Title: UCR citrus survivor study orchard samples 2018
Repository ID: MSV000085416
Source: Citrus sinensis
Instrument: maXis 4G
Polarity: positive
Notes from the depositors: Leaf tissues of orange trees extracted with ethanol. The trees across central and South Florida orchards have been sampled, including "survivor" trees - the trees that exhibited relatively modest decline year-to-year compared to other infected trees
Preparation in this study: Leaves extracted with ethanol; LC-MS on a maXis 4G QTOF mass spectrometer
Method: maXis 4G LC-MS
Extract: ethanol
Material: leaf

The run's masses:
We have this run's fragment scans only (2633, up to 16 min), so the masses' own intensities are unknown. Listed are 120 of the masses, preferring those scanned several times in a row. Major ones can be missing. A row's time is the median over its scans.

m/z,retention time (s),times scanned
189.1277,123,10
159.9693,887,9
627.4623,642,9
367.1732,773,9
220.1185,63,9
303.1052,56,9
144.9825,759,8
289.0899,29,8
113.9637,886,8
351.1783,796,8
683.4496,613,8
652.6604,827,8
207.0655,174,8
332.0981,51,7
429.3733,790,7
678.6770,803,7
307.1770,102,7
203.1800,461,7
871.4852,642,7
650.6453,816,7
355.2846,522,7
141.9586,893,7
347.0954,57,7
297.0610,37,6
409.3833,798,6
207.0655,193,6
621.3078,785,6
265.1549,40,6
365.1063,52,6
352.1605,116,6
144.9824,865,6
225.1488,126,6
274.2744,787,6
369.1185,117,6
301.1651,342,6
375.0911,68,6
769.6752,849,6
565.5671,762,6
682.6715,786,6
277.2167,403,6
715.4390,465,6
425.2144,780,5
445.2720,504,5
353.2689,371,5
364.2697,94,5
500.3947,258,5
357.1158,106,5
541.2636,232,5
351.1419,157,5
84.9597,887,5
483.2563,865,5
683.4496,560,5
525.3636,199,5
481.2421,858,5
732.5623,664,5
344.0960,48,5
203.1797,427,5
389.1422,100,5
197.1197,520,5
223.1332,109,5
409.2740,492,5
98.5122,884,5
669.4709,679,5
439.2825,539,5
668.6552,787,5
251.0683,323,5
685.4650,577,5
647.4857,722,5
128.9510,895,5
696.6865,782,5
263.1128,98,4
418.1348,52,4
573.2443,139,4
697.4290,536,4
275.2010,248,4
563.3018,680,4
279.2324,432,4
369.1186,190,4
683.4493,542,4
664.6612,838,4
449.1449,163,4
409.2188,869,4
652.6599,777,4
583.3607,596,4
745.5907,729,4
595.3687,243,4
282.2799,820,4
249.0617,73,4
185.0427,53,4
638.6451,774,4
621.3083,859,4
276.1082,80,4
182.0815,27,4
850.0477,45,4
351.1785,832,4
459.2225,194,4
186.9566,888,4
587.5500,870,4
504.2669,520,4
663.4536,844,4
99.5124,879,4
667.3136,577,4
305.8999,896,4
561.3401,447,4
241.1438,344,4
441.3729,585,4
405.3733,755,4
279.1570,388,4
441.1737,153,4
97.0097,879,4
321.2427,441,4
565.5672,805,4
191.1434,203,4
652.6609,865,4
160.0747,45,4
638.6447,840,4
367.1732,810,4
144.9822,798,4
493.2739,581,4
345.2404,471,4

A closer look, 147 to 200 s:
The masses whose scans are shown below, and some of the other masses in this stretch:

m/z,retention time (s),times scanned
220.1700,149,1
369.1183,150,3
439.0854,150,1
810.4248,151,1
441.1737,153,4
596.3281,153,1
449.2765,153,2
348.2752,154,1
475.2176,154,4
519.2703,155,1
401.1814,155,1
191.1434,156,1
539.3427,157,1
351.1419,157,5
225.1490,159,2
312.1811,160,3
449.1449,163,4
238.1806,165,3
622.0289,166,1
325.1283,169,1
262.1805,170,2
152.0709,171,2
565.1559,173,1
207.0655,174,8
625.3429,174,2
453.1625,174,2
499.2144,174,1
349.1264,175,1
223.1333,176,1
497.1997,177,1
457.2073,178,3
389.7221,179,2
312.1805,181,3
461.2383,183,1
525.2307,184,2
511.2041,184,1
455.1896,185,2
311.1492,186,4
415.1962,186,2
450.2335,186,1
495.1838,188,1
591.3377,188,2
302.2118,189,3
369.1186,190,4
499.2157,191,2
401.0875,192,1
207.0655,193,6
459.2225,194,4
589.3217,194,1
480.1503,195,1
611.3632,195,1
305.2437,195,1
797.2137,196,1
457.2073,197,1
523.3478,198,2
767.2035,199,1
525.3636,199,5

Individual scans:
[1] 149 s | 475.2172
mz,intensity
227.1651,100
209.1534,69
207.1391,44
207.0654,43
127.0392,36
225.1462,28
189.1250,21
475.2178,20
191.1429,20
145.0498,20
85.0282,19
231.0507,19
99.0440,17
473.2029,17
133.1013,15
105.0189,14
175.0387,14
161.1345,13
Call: Likely formula C22H34O11 ([M+H]+, ion C22H35O11+).
Peak assignments: m/z 475.2178 C22H35O11+ precursor | m/z 231.0507 C9H11O7+ | m/z 227.1651 C13H23O3+ | m/z 209.1534 C13H21O2+ | m/z 207.1391 C13H19O2+ | m/z 207.0654 C11H11O4+ | m/z 191.1429 C13H19O+ | m/z 175.0387 C10H7O3+ | m/z 145.0498 C6H9O4+ | m/z 133.1013 C10H13+ | m/z 127.0392 C6H7O3+ | m/z 105.0189 C3H5O4+ | m/z 99.0440 C5H7O2+ | m/z 85.0282 C4H5O2+

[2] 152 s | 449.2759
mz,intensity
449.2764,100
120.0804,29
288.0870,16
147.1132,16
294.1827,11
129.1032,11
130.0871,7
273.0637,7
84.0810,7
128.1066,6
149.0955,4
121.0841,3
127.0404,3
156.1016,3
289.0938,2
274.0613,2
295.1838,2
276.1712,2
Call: Likely formula C23H36N4O5 ([M+H]+, ion C23H37N4O5+). Likely class: Polypeptides.
Chance of each structure for C23H36N4O5 [M+H]+: 0.12 CCC(C)C(NC(C)=O)C(=O)NC(Cc1ccccc1)C(=O)NC(CCCCN)C(=O)O (in silico) | 0.08 CC(=O)NC(CC(C)C)C(=O)NC(Cc1ccccc1)C(=O)NC(CCCCN)C(=O)O (in silico) | 0.80 something else
Peak assignments: m/z 449.2764 C23H37N4O5+ precursor | m/z 294.1827 C17H26O4+• | m/z 276.1712 C15H22N3O2+ (loss of C8H15NO3) | m/z 156.1016 C8H14NO2+ | m/z 149.0955 C10H13O+ | m/z 147.1132 C6H15N2O2+ | m/z 130.0871 C6H12NO2+ | m/z 129.1032 C6H13N2O+ | m/z 128.1066 C7H14NO+ | m/z 120.0804 C8H10N+ | m/z 84.0810 C5H10N+

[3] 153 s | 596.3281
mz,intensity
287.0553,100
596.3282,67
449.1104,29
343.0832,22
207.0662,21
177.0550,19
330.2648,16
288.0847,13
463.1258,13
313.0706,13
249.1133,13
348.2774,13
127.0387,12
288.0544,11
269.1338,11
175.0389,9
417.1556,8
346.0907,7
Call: Best ion formula, uncertain: C27H50NO13+. A better scan would help confirm this.
Peak assignments: m/z 596.3282 C27H50NO13+ precursor | m/z 330.2648 C18H36NO4+ | m/z 313.0706 C17H13O6+ | m/z 288.0847 C12H16O8+• | m/z 287.0553 C15H11O6+ | m/z 269.1338 C21H17+ | m/z 249.1133 C14H17O4+ | m/z 207.0662 C11H11O4+ | m/z 177.0550 C10H9O3+ | m/z 175.0389 C10H7O3+ | m/z 127.0387 C6H7O3+

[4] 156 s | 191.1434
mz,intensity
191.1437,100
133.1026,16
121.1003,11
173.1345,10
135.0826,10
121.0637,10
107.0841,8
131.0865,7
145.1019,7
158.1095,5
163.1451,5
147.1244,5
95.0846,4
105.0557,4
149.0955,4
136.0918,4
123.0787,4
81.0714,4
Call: Best ion formula, uncertain: C13H19O+.

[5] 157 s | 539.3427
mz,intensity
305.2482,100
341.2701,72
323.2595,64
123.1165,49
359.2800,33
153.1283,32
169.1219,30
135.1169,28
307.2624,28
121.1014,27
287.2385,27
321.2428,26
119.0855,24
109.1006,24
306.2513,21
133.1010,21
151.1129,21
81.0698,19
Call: Losses from the precursor: C6H12O6 to 359.2800. By mass alone: 135.1169 C10H15+, 133.1010 C10H13+, 123.1165 C9H15+, 121.1014 C9H13+, 119.0855 C9H11+, 81.0698 C6H9+.

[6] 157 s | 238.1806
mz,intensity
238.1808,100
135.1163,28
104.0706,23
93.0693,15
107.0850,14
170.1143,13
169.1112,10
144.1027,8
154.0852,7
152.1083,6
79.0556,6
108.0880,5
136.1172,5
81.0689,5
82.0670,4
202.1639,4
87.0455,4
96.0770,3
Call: Composition C14H24NO2+; not identified further.
Peak assignments: m/z 238.1808 C14H24NO2+ precursor | m/z 144.1027 C7H14NO2+ (loss of C7H10) | m/z 135.1163 C10H15+ (loss of C4H9NO2) | m/z 107.0850 C8H11+ (loss of C6H13NO2) | m/z 104.0706 C4H10NO2+ (loss of C10H14) | m/z 93.0693 C7H9+ (loss of C7H15NO2)

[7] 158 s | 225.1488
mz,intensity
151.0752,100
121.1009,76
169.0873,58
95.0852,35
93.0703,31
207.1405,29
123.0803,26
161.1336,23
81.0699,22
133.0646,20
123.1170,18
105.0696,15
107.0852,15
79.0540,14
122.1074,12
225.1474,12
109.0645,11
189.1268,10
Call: Composition C13H21O3+; not identified further.
Peak assignments: m/z 225.1474 C13H21O3+ precursor | m/z 189.1268 C13H17O+ (loss of 2 H2O) | m/z 161.1336 C12H17+ (loss of CH2O2 + H2O) | m/z 151.0752 C9H11O2+ (loss of C4H10O) | m/z 123.1170 C9H15+ (loss of C4H6O3) | m/z 123.0803 C8H11O+ (loss of C5H10O2) | m/z 121.1009 C9H13+ (loss of C4H8O3) | m/z 109.0645 C7H9O+ (loss of C6H12O2) | m/z 107.0852 C8H11+ (loss of C5H10O3) | m/z 105.0696 C8H9+ (loss of C5H12O3) | m/z 95.0852 C7H11+ (loss of C6H10O3) | m/z 93.0703 C7H9+ (loss of C6H12O3) | m/z 81.0699 C6H9+ (loss of C7H12O3) | m/z 79.0540 C6H7+ (loss of C7H14O3)

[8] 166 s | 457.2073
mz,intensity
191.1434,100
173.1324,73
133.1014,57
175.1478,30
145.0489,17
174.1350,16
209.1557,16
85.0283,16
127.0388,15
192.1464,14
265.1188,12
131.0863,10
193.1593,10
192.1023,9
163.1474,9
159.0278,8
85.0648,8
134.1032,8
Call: Best ion formula, uncertain: C22H33O10+.
Peak assignments: m/z 193.1593 C13H21O+ | m/z 191.1434 C13H19O+ | m/z 175.1478 C13H19+ | m/z 173.1324 C13H17+ | m/z 163.1474 C12H19+ | m/z 145.0489 C6H9O4+ | m/z 133.1014 C10H13+ | m/z 131.0863 C10H11+ | m/z 127.0388 C6H7O3+ | m/z 85.0648 C5H9O+ | m/z 85.0283 C4H5O2+

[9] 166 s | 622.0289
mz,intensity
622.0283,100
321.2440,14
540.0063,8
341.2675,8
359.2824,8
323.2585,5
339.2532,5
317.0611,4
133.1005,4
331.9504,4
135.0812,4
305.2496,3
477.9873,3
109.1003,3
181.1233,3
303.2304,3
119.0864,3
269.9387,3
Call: By mass alone: 135.0812 C9H11O+.

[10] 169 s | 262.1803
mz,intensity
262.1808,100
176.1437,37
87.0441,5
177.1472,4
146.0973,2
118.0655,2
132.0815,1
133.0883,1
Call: Composition C16H24NO2+; not identified further.
Peak assignments: m/z 262.1808 C16H24NO2+ precursor | m/z 176.1437 C12H18N+ (loss of C4H6O2) | m/z 146.0973 C10H12N+ (loss of C6H12O2) | m/z 118.0655 C8H8N+ (loss of C8H16O2) | m/z 87.0441 C4H7O2+ (loss of C12H17N)

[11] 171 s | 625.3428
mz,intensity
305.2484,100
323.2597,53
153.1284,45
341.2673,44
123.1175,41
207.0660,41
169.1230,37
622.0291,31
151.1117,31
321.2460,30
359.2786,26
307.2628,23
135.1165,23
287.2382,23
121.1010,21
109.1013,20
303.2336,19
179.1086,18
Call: By mass alone: 169.1230 C10H17O2+, 151.1117 C10H15O+, 135.1165 C10H15+, 123.1175 C9H15+, 121.1010 C9H13+, 109.1013 C8H13+.

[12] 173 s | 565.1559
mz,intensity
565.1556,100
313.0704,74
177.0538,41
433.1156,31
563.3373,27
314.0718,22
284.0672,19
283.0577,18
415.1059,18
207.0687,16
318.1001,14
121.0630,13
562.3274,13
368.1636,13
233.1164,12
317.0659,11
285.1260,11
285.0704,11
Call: Likely formula C26H28O14 ([M+H]+, ion C26H29O14+).

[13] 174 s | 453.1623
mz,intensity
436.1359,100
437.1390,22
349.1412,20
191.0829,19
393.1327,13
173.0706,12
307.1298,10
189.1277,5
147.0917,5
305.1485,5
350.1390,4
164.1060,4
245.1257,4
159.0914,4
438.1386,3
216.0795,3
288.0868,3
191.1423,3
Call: Losses from the precursor: NH3 to 436.1359. Formula candidates: C22H26N2NaO7+ 0.26.

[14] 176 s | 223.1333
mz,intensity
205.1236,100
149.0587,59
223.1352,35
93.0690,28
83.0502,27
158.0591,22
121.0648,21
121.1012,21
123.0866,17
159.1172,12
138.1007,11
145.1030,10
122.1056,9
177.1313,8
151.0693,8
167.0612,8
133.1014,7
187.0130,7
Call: Composition C13H19O3+; not identified further.

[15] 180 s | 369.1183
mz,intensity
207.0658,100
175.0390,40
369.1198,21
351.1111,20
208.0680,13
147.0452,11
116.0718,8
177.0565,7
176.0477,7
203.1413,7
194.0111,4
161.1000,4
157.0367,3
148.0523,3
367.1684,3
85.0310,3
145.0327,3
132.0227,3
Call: Likely formula C17H20O9 ([M+H]+, ion C17H21O9+).
Peak assignments: m/z 369.1198 C17H21O9+ precursor | m/z 207.0658 C11H11O4+ (loss of C6H10O5) | m/z 175.0390 C10H7O3+ (loss of C7H14O6) | m/z 147.0452 C9H7O2+

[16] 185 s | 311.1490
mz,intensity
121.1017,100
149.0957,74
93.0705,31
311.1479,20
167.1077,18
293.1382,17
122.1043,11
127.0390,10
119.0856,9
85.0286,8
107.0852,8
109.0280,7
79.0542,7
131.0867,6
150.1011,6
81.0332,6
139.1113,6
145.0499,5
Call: Composition C16H23O6+; not identified further.
Peak assignments: m/z 311.1479 C16H23O6+ precursor | m/z 293.1382 C16H21O5+ (loss of H2O) | m/z 167.1077 C10H15O2+ (loss of C6H8O4) | m/z 149.0957 C10H13O+ (loss of C6H10O5) | m/z 145.0499 C6H9O4+ (loss of C10H14O2) | m/z 139.1113 C9H15O+ (loss of C7H8O5) | m/z 127.0390 C6H7O3+ (loss of C10H16O3) | m/z 121.1017 C9H13+ (loss of C7H10O6) | m/z 119.0856 C9H11+ (loss of C7H12O6) | m/z 109.0280 C6H5O2+ | m/z 107.0852 C8H11+ | m/z 93.0705 C7H9+ | m/z 85.0286 C4H5O2+ | m/z 81.0332 C5H5O+ | m/z 79.0542 C6H7+

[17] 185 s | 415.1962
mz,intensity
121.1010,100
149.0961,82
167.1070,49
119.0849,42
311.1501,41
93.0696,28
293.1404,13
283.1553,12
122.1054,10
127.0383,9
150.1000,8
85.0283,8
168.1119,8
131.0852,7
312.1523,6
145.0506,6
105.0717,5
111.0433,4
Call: Composition C20H31O9+; not identified further.
Peak assignments: m/z 311.1501 C16H23O6+ (loss of C4H8O3) | m/z 283.1553 C15H23O5+ (loss of C5H8O4) | m/z 167.1070 C10H15O2+ | m/z 149.0961 C10H13O+ | m/z 145.0506 C6H9O4+ | m/z 131.0852 C10H11+ | m/z 127.0383 C6H7O3+ | m/z 121.1010 C9H13+ | m/z 119.0849 C9H11+ | m/z 111.0433 C6H7O2+ | m/z 93.0696 C7H9+ | m/z 85.0283 C4H5O2+

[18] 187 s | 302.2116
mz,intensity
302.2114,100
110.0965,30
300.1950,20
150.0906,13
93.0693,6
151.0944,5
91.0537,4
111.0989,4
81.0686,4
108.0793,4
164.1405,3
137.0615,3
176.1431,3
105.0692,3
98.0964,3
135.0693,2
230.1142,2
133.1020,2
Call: Composition C19H28NO2+; not identified further.
Peak assignments: m/z 302.2114 C19H28NO2+ precursor | m/z 176.1431 C12H18N+ (loss of C7H10O2) | m/z 150.0906 C9H12NO+ (loss of C10H16O) | m/z 133.1020 C10H13+ (loss of C9H15NO2) | m/z 110.0965 C7H12N+ (loss of C12H16O2) | m/z 105.0692 C8H9+ (loss of C11H19NO2) | m/z 98.0964 C6H12N+ | m/z 93.0693 C7H9+ | m/z 91.0537 C7H7+

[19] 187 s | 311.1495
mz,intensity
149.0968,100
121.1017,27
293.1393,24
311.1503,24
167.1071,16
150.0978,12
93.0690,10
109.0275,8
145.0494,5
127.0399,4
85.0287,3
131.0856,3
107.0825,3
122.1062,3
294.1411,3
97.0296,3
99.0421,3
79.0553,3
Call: Composition C16H23O6+; not identified further.
Peak assignments: m/z 311.1503 C16H23O6+ precursor | m/z 293.1393 C16H21O5+ (loss of H2O) | m/z 167.1071 C10H15O2+ (loss of C6H8O4) | m/z 149.0968 C10H13O+ (loss of C6H10O5) | m/z 145.0494 C6H9O4+ (loss of C10H14O2) | m/z 121.1017 C9H13+ (loss of C7H10O6)

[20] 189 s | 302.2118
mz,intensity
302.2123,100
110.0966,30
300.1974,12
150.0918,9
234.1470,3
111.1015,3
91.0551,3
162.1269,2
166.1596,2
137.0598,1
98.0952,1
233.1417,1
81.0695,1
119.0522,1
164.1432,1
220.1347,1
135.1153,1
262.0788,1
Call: Composition C19H28NO2+; not identified further.
Peak assignments: m/z 302.2123 C19H28NO2+ precursor | m/z 166.1596 C11H20N+ (loss of C8H8O2) | m/z 162.1269 C11H16N+ (loss of C8H12O2) | m/z 150.0918 C9H12NO+ (loss of C10H16O) | m/z 137.0598 C8H9O2+ (loss of C11H19N) | m/z 110.0966 C7H12N+ (loss of C12H16O2) | m/z 91.0551 C7H7+ | m/z 81.0695 C6H9+

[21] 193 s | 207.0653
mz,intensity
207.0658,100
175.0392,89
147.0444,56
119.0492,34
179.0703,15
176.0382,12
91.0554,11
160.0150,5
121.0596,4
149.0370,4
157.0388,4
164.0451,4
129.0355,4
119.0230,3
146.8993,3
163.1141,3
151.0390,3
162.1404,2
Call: [M+H-H2O]+ of C11H12O5: Sinapic acid, COc1cc(C=CC(=O)O)cc(OC)c1O, or an isomer much like it. Likely class: Cinnamic acids and derivatives.
Chance of each structure for C11H12O5 [M+H-H2O]+: 0.41 Sinapic acid, COc1cc(C=CC(=O)O)cc(OC)c1O | 0.59 something else
Peak assignments: m/z 207.0658 C11H11O4+ precursor | m/z 179.0703 C10H11O3+ (loss of CO) | m/z 175.0392 C10H7O3+ (loss of CH4O) | m/z 147.0444 C9H7O2+ (loss of C2H4O2) | m/z 119.0492 C8H7O+ (loss of C3H4O3)

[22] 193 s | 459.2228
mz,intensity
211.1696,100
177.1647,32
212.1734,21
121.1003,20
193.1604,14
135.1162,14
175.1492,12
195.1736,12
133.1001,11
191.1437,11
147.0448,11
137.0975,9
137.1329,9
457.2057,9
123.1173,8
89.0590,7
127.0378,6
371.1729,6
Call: Likely formula C22H34O10 ([M+H]+, ion C22H35O10+).
Peak assignments: m/z 211.1696 C13H23O2+ | m/z 195.1736 C13H23O+ | m/z 191.1437 C13H19O+ | m/z 177.1647 C13H21+ | m/z 175.1492 C13H19+ | m/z 147.0448 C9H7O2+ | m/z 137.1329 C10H17+ | m/z 135.1162 C10H15+ | m/z 123.1173 C9H15+ | m/z 89.0590 C4H9O2+

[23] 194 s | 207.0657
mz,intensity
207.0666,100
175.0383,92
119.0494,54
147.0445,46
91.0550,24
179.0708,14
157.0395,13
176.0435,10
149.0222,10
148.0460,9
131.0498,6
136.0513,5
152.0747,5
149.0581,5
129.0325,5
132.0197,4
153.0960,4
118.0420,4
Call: [M+H-H2O]+ of C11H12O5: Sinapic acid, COc1cc(C=CC(=O)O)cc(OC)c1O, or an isomer much like it. Likely class: Cinnamic acids and derivatives.
Chance of each structure for C11H12O5 [M+H-H2O]+: 0.41 Sinapic acid, COc1cc(C=CC(=O)O)cc(OC)c1O | 0.59 something else
Peak assignments: m/z 207.0666 C11H11O4+ precursor | m/z 179.0708 C10H11O3+ (loss of CO) | m/z 175.0383 C10H7O3+ (loss of CH4O) | m/z 147.0445 C9H7O2+ (loss of C2H4O2) | m/z 131.0498 C9H7O+ (loss of C2H4O3) | m/z 119.0494 C8H7O+ (loss of C3H4O3) | m/z 91.0550 C7H7+ (loss of C4H4O4)

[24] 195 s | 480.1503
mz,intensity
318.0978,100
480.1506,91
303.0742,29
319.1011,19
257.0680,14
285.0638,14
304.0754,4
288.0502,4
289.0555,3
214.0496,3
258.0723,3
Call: Likely formula C22H25NO11 ([M+H]+, ion C22H26NO11+). Likely class: Quinolines and derivatives.
Peak assignments: m/z 480.1506 C22H26NO11+ precursor | m/z 318.0978 C16H16NO6+ (loss of C6H10O5) | m/z 303.0742 C15H13NO6+• | m/z 288.0502 C14H10NO6+ (loss of C8H16O5) | m/z 285.0638 C15H11NO5+• | m/z 257.0680 C14H11NO4+•

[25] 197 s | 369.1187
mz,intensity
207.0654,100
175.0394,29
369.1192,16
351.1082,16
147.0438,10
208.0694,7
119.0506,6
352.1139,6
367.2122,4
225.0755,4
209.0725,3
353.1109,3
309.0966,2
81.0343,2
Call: Composition C17H21O9+; not identified further. Likely class: Cinnamic acids and derivatives.
Peak assignments: m/z 369.1192 C17H21O9+ precursor | m/z 351.1082 C17H19O8+ (loss of H2O) | m/z 207.0654 C11H11O4+ (loss of C6H10O5) | m/z 175.0394 C10H7O3+ (loss of C7H14O6) | m/z 147.0438 C9H7O2+

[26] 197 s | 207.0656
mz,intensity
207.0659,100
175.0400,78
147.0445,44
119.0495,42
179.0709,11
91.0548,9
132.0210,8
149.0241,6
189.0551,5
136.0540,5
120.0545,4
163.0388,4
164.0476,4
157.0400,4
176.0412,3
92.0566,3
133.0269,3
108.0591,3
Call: [M+H-H2O]+ of C11H12O5: Sinapic acid, COc1cc(C=CC(=O)O)cc(OC)c1O, or an isomer much like it. Likely class: Cinnamic acids and derivatives.
Chance of each structure for C11H12O5 [M+H-H2O]+: 0.41 Sinapic acid, COc1cc(C=CC(=O)O)cc(OC)c1O | 0.59 something else
Peak assignments: m/z 207.0659 C11H11O4+ precursor | m/z 189.0551 C11H9O3+ (loss of H2O) | m/z 179.0709 C10H11O3+ (loss of CO) | m/z 175.0400 C10H7O3+ (loss of CH4O) | m/z 163.0388 C9H7O3+ (loss of C2H4O) | m/z 149.0241 C8H5O3+ (loss of C3H6O) | m/z 147.0445 C9H7O2+ (loss of C2H4O2) | m/z 119.0495 C8H7O+ (loss of C3H4O3) | m/z 91.0548 C7H7+ (loss of C4H4O4)

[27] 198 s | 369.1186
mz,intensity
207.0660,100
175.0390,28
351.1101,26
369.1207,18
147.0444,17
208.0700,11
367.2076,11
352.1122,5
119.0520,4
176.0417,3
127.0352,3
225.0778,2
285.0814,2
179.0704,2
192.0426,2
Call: Composition C17H21O9+; not identified further. Likely class: Cinnamic acids and derivatives.
Peak assignments: m/z 369.1207 C17H21O9+ precursor | m/z 207.0660 C11H11O4+ (loss of C6H10O5) | m/z 175.0390 C10H7O3+ (loss of C7H14O6) | m/z 147.0444 C9H7O2+

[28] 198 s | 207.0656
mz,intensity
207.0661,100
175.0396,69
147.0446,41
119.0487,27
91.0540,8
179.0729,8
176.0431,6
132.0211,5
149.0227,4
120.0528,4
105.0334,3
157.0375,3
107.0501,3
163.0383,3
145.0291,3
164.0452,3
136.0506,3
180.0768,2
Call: [M+H-H2O]+ of C11H12O5: Sinapic acid, COc1cc(C=CC(=O)O)cc(OC)c1O, or an isomer much like it.
Chance of each structure for C11H12O5 [M+H-H2O]+: 0.41 Sinapic acid, COc1cc(C=CC(=O)O)cc(OC)c1O | 0.59 something else
Peak assignments: m/z 207.0661 C11H11O4+ precursor | m/z 175.0396 C10H7O3+ (loss of CH4O) | m/z 163.0383 C9H7O3+ (loss of C2H4O) | m/z 149.0227 C8H5O3+ (loss of C3H6O) | m/z 147.0446 C9H7O2+ (loss of C2H4O2) | m/z 145.0291 C9H5O2+ (loss of C2H6O2) | m/z 119.0487 C8H7O+ (loss of C3H4O3) | m/z 107.0501 C7H7O+ (loss of C4H4O3) | m/z 105.0334 C7H5O+ (loss of C4H6O3) | m/z 91.0540 C7H7+ (loss of C4H4O4)

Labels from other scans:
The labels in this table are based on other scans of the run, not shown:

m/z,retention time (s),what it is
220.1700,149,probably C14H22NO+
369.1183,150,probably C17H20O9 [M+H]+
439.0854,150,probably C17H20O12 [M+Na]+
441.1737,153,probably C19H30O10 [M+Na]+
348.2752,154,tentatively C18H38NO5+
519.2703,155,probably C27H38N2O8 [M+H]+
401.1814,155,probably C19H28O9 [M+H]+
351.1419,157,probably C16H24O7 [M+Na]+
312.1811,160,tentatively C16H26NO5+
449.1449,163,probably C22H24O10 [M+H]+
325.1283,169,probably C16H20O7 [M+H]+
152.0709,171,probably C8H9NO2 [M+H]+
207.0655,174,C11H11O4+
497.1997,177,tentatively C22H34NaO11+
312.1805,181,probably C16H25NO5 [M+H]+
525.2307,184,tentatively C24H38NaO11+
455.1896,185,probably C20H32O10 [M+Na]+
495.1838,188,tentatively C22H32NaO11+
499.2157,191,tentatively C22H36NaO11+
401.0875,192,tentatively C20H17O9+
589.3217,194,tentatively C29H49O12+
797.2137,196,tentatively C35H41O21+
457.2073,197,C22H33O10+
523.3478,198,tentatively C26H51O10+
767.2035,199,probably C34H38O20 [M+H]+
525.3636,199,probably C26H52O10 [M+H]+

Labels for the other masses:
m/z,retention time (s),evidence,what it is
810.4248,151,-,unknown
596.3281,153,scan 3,tentatively C27H50NO13+
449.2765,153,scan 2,probably C23H36N4O5 [M+H]+
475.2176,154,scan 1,probably C22H34O11 [M+H]+
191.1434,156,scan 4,tentatively C13H19O+
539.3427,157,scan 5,unknown
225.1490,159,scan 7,C13H21O3+
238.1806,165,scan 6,C14H24NO2+
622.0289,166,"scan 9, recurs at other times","unknown (perhaps background, or a peak's tail)"
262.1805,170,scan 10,C16H24NO2+
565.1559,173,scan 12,probably C26H28O14 [M+H]+
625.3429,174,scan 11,unknown
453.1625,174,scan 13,unknown
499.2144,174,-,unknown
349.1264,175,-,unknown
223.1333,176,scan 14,probably C13H19O3+
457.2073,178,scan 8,tentatively C22H33O10+
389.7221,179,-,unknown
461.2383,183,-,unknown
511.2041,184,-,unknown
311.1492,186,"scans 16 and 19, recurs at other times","C16H23O6+ (perhaps background, or a peak's tail)"
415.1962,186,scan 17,C20H31O9+
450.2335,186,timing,probably [M+NH4]+ of the molecule that gives 455.1896 (C20H32O10)
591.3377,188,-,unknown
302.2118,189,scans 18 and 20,C19H28NO2+
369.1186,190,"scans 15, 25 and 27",probably C17H20O9 [M+H]+
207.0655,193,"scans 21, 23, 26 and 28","Sinapic acid or an isomer, C11H12O5 [M+H-H2O]+"
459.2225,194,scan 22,probably C22H34O10 [M+H]+
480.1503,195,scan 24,probably C22H25NO11 [M+H]+
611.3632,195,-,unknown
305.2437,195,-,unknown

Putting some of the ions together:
- At 185 s, 2 masses probably come from one molecule, C20H32O10: 455.1896 [M+Na]+ and 450.2335 [M+NH4]+.